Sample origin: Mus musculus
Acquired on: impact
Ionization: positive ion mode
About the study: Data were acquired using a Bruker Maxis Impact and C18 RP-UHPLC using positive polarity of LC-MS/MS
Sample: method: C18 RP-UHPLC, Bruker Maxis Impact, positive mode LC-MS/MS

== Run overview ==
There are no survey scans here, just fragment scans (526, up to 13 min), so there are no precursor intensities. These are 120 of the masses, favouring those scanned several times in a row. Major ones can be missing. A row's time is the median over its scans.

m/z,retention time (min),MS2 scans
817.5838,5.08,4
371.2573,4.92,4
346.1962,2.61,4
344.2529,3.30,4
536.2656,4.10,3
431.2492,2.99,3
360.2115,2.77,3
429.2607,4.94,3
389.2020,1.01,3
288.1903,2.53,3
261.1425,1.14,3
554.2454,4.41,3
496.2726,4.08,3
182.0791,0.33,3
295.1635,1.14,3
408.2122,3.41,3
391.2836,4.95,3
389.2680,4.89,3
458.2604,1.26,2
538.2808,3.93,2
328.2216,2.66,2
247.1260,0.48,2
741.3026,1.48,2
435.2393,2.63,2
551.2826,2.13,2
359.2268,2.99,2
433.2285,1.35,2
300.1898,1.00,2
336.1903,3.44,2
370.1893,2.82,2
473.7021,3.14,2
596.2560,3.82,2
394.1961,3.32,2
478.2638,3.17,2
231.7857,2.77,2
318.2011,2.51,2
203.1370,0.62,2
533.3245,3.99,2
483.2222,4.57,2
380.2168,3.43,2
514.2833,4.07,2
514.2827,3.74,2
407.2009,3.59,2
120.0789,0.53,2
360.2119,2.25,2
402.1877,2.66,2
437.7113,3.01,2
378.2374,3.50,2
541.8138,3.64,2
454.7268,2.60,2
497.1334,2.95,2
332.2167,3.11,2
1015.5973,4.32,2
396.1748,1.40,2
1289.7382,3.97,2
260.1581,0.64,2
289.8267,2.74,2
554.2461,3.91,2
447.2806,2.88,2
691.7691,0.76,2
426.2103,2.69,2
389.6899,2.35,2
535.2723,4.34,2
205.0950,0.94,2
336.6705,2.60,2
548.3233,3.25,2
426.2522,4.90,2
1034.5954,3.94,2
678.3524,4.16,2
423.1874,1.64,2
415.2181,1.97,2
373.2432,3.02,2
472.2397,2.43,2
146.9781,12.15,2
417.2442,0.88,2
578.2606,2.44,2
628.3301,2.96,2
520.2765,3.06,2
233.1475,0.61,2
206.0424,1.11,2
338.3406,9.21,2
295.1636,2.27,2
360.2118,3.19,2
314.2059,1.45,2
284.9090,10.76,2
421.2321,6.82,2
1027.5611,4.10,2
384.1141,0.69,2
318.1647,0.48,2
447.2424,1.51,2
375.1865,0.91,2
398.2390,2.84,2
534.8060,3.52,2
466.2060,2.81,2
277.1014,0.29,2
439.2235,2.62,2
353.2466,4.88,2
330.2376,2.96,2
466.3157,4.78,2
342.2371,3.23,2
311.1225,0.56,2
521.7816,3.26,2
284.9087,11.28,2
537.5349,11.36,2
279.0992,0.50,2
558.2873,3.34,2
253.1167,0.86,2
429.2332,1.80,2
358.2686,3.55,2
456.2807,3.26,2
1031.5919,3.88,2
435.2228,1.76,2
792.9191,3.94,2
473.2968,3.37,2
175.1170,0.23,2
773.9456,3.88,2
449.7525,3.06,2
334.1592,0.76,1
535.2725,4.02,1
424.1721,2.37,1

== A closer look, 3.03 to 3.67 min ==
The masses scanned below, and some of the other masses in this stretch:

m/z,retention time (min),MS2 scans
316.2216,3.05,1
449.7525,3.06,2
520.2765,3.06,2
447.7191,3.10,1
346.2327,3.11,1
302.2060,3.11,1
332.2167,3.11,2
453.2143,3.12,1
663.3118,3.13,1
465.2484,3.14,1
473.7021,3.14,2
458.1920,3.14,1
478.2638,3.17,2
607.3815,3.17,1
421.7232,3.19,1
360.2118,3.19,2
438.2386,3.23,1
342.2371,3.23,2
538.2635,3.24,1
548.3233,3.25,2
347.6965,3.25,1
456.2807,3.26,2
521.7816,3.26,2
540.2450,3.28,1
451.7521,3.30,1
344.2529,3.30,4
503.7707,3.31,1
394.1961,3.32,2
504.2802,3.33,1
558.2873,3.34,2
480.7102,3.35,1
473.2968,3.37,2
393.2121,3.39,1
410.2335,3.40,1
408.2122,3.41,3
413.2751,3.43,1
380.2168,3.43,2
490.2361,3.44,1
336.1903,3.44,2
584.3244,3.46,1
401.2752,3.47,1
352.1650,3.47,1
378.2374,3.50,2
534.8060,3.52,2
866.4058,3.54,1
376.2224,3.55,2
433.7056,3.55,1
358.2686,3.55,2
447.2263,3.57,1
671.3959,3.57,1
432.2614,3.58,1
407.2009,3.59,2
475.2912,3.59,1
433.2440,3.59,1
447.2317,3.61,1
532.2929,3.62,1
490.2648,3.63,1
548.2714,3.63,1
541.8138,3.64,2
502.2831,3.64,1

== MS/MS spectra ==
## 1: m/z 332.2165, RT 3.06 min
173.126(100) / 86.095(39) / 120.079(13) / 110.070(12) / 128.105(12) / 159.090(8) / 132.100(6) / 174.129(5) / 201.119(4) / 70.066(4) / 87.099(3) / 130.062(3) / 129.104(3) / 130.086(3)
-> C15H30N3O5+; most likely C15H29N3O5 as [M+H]+. No structure assigned. Class: Carboxylic acids and derivatives.
Chance of each structure for C15H29N3O5 [M+H]+: Ser-Ile-Ile, CCC(C)C(NC(=O)C(NC(=O)C(N)CO)C(C)CC)C(=O)O, p=0.16 | Ser-Ile-Leu, CCC(C)C(NC(=O)C(N)CO)C(=O)NC(CC(C)C)C(=O)O, p=0.10 | Ser-Leu-Leu, CC(C)CC(NC(=O)C(CC(C)C)NC(=O)C(N)CO)C(=O)O, p=0.04 | Ser-Leu-Ile, CCC(C)C(NC(=O)C(CC(C)C)NC(=O)C(N)CO)C(=O)O, p=0.04 | not listed, p=0.66

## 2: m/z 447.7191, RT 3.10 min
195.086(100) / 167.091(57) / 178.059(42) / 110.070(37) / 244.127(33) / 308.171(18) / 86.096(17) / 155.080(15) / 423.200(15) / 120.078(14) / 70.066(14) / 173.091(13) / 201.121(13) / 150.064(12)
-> Low-mass fragments fit 86.096 C5H12N+, 70.066 C4H8N+. Often a marker: 86.096 (leucine or isoleucine immonium); isomers are possible. No formula scored well. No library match.

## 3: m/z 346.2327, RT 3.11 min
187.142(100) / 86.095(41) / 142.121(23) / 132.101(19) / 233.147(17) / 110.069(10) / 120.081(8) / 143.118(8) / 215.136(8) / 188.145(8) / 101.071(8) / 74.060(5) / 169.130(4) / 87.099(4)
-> C16H32N3O5+; most likely C16H31N3O5 as [M+H]+. No structure assigned. Class: Polypeptides.
Chance of each structure for C16H31N3O5 [M+H]+: Thr-Ile-Leu, CCC(C)C(NC(=O)C(N)C(C)O)C(=O)NC(CC(C)C)C(=O)O, p=0.10 | Thr-Ile-Ile, CCC(C)C(NC(=O)C(NC(=O)C(N)C(C)O)C(C)CC)C(=O)O, p=0.08 | Thr-Leu-Ile, CCC(C)C(NC(=O)C(CC(C)C)NC(=O)C(N)C(C)O)C(=O)O, p=0.05 | Thr-Leu-Leu, CC(C)CC(NC(=O)C(CC(C)C)NC(=O)C(N)C(C)O)C(=O)O, p=0.04 | not listed, p=0.73

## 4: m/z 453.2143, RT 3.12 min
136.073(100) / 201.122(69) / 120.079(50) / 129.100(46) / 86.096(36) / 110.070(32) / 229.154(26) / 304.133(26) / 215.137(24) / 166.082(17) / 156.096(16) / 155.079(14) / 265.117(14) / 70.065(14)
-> Low-mass fragments fit 86.096 C5H12N+, 70.065 C4H8N+. Often a marker: 86.096 (leucine or isoleucine immonium); isomers are possible. No formula scored well. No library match.

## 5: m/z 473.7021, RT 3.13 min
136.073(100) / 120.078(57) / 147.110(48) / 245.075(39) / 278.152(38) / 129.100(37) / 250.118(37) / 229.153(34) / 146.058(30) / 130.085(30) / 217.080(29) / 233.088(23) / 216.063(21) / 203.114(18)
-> Low-mass fragments fit 147.110 C6H15N2O2+. No formula scored well. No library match.

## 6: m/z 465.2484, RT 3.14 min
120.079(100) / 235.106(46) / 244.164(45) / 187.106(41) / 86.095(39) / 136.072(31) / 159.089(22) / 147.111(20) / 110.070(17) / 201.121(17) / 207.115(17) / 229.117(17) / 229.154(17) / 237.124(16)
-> Low-mass fragments fit 147.111 C6H15N2O2+, 86.095 C5H12N+. Often a marker: 86.095 (leucine or isoleucine immonium); isomers are possible. Tentative formulas, best first: C26H33N4O4+, score 0.18. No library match.

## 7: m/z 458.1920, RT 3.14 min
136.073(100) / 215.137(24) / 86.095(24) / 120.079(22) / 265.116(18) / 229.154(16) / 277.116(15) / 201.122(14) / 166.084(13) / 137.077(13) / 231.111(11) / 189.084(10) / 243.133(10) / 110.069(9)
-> [M+H]+ of C23H27N3O7; a weak lead is Tyr-Glu-Phe, NC(Cc1ccc(O)cc1)C(=O)NC(CCC(=O)O)C(=O)NC(Cc1ccccc1)C(=O)O or something close to it.

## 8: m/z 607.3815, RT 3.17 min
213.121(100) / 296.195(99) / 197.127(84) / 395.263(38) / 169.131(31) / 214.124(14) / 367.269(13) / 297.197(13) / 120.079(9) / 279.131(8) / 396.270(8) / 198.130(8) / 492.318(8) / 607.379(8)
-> [M+H]+ of C30H50N6O7; a weak lead is CC(C)C(NC(=O)C1CCCN1)C(=O)NC(C(=O)NC(C(=O)N1CCCC1C(=O)N1CCCC1C(=O)O)C(C)C)C(C)C or something close to it. Class: Polypeptides.

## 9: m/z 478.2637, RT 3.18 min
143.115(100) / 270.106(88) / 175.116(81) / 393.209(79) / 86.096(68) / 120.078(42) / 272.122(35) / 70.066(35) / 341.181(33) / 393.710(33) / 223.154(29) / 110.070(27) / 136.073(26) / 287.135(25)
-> C23H36N5O6+; most likely C23H35N5O6 as [M+H]+. No structure assigned. This scan alone may not settle the call.

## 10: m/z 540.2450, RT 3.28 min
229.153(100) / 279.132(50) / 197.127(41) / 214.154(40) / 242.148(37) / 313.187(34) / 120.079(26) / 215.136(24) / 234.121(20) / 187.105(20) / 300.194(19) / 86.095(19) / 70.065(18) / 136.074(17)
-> Low-mass fragments fit 86.095 C5H12N+, 70.065 C4H8N+. Often a marker: 86.095 (leucine or isoleucine immonium), 70.065 (proline immonium); isomers are possible. No formula scored well. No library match.

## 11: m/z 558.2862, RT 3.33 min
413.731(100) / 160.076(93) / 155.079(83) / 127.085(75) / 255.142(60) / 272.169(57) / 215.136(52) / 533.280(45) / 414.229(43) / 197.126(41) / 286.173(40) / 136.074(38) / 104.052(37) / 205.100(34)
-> No formula scored well. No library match.

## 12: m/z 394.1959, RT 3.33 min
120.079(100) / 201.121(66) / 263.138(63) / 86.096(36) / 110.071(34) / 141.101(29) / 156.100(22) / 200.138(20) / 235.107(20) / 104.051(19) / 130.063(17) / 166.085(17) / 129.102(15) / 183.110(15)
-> [M+H]+ of C19H27N3O6; a weak lead is Leu-Asp-Phe, CC(C)CC(N)C(=O)NC(CC(=O)O)C(=O)NC(Cc1ccccc1)C(=O)O or something close to it.

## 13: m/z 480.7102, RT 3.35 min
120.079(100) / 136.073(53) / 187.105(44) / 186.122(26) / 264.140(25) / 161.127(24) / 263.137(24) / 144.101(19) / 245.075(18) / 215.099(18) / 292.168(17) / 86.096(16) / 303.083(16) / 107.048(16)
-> Low-mass fragments fit 86.096 C5H12N+. Often a marker: 86.096 (leucine or isoleucine immonium); isomers are possible. No formula scored well. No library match.

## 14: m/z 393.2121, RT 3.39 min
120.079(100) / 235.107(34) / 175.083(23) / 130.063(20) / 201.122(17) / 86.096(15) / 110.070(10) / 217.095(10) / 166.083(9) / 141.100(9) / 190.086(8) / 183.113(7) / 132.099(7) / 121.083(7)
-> [M+H]+ of C19H28N4O5; a weak lead is Leu-Asn-Phe, CC(C)CC(N)C(=O)NC(CC(N)=O)C(=O)NC(Cc1ccccc1)C(=O)O or something close to it. Class: Polypeptides.

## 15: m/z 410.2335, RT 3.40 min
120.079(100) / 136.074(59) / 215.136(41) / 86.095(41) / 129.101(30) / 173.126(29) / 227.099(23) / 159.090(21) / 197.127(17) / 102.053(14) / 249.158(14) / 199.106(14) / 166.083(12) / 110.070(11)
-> Low-mass fragments fit 102.053 C4H8NO2+, 86.095 C5H12N+. Often a marker: 86.095 (leucine or isoleucine immonium); isomers are possible. No formula scored well. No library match.

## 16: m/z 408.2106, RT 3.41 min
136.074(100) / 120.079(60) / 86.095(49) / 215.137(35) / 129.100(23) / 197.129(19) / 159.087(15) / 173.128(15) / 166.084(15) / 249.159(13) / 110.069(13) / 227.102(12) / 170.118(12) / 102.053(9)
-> [M+H]+ of C20H29N3O6; a weak lead is Glu-Leu-Phe, CC(C)CC(NC(=O)C(N)CCC(=O)O)C(=O)NC(Cc1ccccc1)C(=O)O or something close to it.

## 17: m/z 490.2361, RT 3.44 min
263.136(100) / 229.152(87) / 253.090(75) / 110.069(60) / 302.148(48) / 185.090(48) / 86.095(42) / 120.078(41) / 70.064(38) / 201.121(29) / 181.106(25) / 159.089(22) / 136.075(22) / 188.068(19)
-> Low-mass fragments fit 86.095 C5H12N+, 70.064 C4H8N+. Often a marker: 86.095 (leucine or isoleucine immonium), 70.064 (proline immonium); isomers are possible. No formula scored well. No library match.

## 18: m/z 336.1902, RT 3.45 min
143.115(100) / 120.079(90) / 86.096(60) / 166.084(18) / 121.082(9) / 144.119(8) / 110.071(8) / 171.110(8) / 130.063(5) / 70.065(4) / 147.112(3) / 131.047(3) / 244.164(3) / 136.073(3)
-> [M+H]+ of C17H25N3O4; a weak lead is Gly-Leu-Phe, CC(C)CC(NC(=O)CN)C(=O)NC(Cc1ccccc1)C(=O)O or something close to it.
Chance of each structure for C17H25N3O4 [M+H]+: Gly-Leu-Phe, CC(C)CC(NC(=O)CN)C(=O)NC(Cc1ccccc1)C(=O)O, p=0.19 | Leu-Gly-Phe, CC(C)CC(N)C(=O)NCC(=O)NC(Cc1ccccc1)C(=O)O, p=0.06 | Gly-Ile-Phe, CCC(C)C(NC(=O)CN)C(=O)NC(Cc1ccccc1)C(=O)O, p=0.06 | Gly-Phe-Leu, CC(C)CC(NC(=O)C(Cc1ccccc1)NC(=O)CN)C(=O)O, p=0.03 | not listed, p=0.66

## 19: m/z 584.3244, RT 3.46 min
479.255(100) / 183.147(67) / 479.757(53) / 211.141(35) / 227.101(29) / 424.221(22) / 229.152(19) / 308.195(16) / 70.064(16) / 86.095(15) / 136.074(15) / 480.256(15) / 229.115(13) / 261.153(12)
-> Low-mass fragments fit 86.095 C5H12N+, 70.064 C4H8N+. Often a marker: 70.064 (proline immonium); isomers are possible. No formula scored well. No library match.

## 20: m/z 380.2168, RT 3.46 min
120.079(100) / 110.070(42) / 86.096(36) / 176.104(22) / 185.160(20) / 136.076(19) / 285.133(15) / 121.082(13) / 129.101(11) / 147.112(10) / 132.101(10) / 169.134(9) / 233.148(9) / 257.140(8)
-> Tentative composition C19H30N3O5+.
Chance of each structure for C19H29N3O5 [M+H]+: Phe-Thr-Ile, CCC(C)C(NC(=O)C(NC(=O)C(N)Cc1ccccc1)C(C)O)C(=O)O, p=0.15 | Leu-Thr-Phe, CC(C)CC(N)C(=O)NC(C(=O)NC(Cc1ccccc1)C(=O)O)C(C)O, p=0.10 | Leu-Phe-Thr, CC(C)CC(N)C(=O)NC(Cc1ccccc1)C(=O)NC(C(=O)O)C(C)O, p=0.06 | Phe-Thr-Leu, CC(C)CC(NC(=O)C(NC(=O)C(N)Cc1ccccc1)C(C)O)C(=O)O, p=0.05 | not listed, p=0.64

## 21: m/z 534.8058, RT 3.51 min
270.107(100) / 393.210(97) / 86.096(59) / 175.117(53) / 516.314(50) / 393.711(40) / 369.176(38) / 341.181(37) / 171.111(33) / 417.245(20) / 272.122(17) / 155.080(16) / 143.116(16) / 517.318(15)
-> Low-mass fragments fit 86.096 C5H12N+. Often a marker: 86.096 (leucine or isoleucine immonium); isomers are possible. No formula scored well. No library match.

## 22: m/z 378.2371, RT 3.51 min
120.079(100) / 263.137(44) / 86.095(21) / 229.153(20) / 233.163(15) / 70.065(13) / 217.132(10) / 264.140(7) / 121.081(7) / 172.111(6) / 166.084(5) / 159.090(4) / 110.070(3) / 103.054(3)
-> C20H32N3O4+; most likely C20H31N3O4 as [M+H]+. No structure assigned.
Chance of each structure for C20H31N3O4 [M+H]+: Phe-Val-Ile, CCC(C)C(NC(=O)C(NC(=O)C(N)Cc1ccccc1)C(C)C)C(=O)O, p=0.05 | Phe-Leu-Val, CC(C)CC(NC(=O)C(N)Cc1ccccc1)C(=O)NC(C(=O)O)C(C)C, p=0.05 | Phe-Ile-Val, CCC(C)C(NC(=O)C(N)Cc1ccccc1)C(=O)NC(C(=O)O)C(C)C, p=0.04 | not listed, p=0.86

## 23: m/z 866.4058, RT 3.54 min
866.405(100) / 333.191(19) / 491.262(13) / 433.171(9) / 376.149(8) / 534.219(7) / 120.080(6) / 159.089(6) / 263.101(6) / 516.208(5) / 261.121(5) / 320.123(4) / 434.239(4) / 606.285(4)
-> No formula scored well. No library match.

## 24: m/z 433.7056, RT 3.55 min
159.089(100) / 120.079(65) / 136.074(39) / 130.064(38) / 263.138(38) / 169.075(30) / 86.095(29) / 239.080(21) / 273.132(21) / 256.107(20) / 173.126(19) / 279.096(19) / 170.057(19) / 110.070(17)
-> Low-mass fragments fit 130.064 C9H8N+, 86.095 C5H12N+. Often a marker: 130.064 (indole methylene), 86.095 (leucine or isoleucine immonium); isomers are possible. No formula scored well. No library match.

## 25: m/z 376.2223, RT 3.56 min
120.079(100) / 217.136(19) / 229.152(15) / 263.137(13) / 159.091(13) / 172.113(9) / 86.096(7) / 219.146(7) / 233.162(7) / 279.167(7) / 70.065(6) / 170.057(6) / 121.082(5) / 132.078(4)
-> Low-mass fragments fit 86.096 C5H12N+, 70.065 C4H8N+. Tentative formulas, best first: C20H30N3O4+, score 0.18. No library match.

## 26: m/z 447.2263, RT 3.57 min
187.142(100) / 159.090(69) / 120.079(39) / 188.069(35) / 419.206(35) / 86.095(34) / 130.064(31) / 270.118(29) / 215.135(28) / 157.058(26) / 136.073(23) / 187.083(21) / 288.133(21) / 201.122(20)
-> Tentative composition C22H31N4O6+. This scan alone may not settle the call.
Chance of each structure for C22H30N4O6 [M+H]+: CC(C)CC(NC(=O)C(CCC(=O)O)NC(=O)C(N)Cc1c[nH]c2ccccc12)C(=O)O, p=0.07 | CCC(C)C(NC(=O)C(CCC(=O)O)NC(=O)C(N)Cc1c[nH]c2ccccc12)C(=O)O, p=0.04 | not listed, p=0.89

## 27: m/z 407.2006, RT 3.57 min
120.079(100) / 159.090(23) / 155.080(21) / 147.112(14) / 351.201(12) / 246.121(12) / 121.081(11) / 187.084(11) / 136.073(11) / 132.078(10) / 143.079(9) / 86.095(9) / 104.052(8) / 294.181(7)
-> Low-mass fragments fit 86.095 C5H12N+. No formula scored well. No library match.

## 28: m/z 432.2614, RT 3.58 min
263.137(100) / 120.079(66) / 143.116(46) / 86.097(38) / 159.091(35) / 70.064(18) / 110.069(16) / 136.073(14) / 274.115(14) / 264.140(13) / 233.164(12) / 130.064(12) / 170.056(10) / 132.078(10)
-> Low-mass fragments fit 130.064 C9H8N+, 86.097 C5H12N+, 70.064 C4H8N+. Often a marker: 86.097 (leucine or isoleucine immonium), 70.064 (proline immonium); isomers are possible. No formula scored well. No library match.

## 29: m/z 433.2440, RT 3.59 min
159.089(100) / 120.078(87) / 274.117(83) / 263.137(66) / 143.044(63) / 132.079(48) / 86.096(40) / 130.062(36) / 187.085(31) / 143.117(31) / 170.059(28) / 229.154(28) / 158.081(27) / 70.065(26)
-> Tentative composition C22H33N4O5+.

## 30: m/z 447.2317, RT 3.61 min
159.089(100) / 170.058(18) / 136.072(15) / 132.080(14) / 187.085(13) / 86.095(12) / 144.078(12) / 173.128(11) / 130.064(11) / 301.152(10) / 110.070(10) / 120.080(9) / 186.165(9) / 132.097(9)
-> Low-mass fragments fit 132.080 C9H10N+, 130.064 C9H8N+, 86.095 C5H12N+. No formula scored well. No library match.

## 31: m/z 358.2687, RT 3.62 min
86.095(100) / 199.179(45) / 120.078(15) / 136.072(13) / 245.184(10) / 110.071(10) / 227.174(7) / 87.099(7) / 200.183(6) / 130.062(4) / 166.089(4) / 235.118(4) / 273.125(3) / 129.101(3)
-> C18H36N3O4+; most likely C18H35N3O4 as [M+H]+. No structure assigned.
Chance of each structure for C18H35N3O4 [M+H]+: Leu-leu-leu, CC(C)CC(N)C(=O)NC(CC(C)C)C(=O)NC(CC(C)C)C(=O)O, p=0.15 | Ile-Ile-Ile, CCC(C)C(N)C(=O)NC(C(=O)NC(C(=O)O)C(C)CC)C(C)CC, p=0.04 | not listed, p=0.81

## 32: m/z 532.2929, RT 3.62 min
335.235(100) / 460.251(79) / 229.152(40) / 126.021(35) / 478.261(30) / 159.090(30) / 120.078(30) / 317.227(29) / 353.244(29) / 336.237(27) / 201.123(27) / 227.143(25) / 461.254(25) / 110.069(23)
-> C26H46NO8S+; most likely C26H45NO8S as [M+H]+. No structure assigned. This scan alone may not settle the call.

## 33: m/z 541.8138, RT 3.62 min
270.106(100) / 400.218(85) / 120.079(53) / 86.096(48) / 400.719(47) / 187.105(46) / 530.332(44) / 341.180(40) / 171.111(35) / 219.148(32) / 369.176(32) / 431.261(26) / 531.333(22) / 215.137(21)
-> Low-mass fragments fit 86.096 C5H12N+. Often a marker: 86.096 (leucine or isoleucine immonium); isomers are possible. No formula scored well. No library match.

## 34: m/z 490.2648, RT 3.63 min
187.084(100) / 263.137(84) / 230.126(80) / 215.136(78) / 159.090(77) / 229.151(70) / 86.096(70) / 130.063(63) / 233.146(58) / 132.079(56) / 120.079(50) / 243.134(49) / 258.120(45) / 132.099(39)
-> C24H36N5O6+; most likely C24H35N5O6 as [M+H]+. No structure assigned. This scan alone may not settle the call.

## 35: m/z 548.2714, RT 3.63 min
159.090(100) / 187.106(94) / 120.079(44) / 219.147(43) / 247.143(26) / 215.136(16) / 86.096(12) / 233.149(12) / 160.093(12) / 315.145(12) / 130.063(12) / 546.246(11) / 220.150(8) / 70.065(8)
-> C26H38N5O8+; most likely C26H37N5O8 as [M+H]+. No structure assigned. Class: Polypeptides.

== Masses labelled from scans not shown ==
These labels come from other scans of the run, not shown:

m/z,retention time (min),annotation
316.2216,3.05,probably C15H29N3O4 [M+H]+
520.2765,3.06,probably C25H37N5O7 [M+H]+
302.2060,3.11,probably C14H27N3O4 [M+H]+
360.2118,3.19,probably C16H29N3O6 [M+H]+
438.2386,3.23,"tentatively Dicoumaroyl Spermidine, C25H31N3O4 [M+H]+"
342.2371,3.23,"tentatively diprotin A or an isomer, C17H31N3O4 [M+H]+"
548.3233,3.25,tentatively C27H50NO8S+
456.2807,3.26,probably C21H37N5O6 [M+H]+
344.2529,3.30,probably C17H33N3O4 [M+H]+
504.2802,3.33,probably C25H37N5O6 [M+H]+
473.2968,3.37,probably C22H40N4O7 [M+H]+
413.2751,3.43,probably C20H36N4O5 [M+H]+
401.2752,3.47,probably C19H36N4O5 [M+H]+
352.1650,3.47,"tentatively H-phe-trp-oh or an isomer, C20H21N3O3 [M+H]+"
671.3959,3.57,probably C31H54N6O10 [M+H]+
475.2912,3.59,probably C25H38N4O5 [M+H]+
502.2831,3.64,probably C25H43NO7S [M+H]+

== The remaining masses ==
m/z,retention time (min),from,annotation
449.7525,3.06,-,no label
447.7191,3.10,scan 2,no label
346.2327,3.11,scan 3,probably C16H31N3O5 [M+H]+
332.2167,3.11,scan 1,probably C15H29N3O5 [M+H]+
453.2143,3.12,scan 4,no label
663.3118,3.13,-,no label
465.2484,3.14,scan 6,no label
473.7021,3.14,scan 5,no label
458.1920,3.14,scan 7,"tentatively Tyr-Glu-Phe or an isomer, C23H27N3O7 [M+H]+"
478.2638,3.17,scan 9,probably C23H35N5O6 [M+H]+
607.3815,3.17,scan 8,"tentatively CC(C)C(NC(=O)C1CCCN1)C(=O)NC(C(=O)NC(C(=O)N1CCCC1C(=O)N1CCCC1C(=O)O)C(C)C)C(C)C or an isomer, C30H50N6O7 [M+H]+"
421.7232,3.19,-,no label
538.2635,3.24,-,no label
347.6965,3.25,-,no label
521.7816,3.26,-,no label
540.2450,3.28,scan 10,no label
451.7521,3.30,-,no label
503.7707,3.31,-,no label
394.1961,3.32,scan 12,"tentatively Leu-Asp-Phe or an isomer, C19H27N3O6 [M+H]+"
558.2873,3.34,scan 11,no label
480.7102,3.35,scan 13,no label
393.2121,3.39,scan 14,"tentatively Leu-Asn-Phe or an isomer, C19H28N4O5 [M+H]+"
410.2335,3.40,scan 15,no label
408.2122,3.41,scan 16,"tentatively Glu-Leu-Phe or an isomer, C20H29N3O6 [M+H]+"
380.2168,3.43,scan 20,tentatively C19H30N3O5+
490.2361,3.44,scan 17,no label
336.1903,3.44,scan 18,"tentatively Gly-Leu-Phe or an isomer, C17H25N3O4 [M+H]+"
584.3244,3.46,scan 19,no label
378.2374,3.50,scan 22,probably C20H31N3O4 [M+H]+
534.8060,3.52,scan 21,no label
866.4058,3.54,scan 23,no label
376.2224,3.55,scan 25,no label
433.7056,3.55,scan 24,no label
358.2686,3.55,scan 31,probably C18H35N3O4 [M+H]+
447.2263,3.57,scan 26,tentatively C22H31N4O6+
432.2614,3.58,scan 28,no label
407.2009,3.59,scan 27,no label
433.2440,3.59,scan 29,tentatively C22H33N4O5+
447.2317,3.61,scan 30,no label
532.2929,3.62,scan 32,probably C26H45NO8S [M+H]+
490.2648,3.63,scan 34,probably C24H35N5O6 [M+H]+
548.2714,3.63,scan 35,probably C26H37N5O8 [M+H]+
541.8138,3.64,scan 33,no label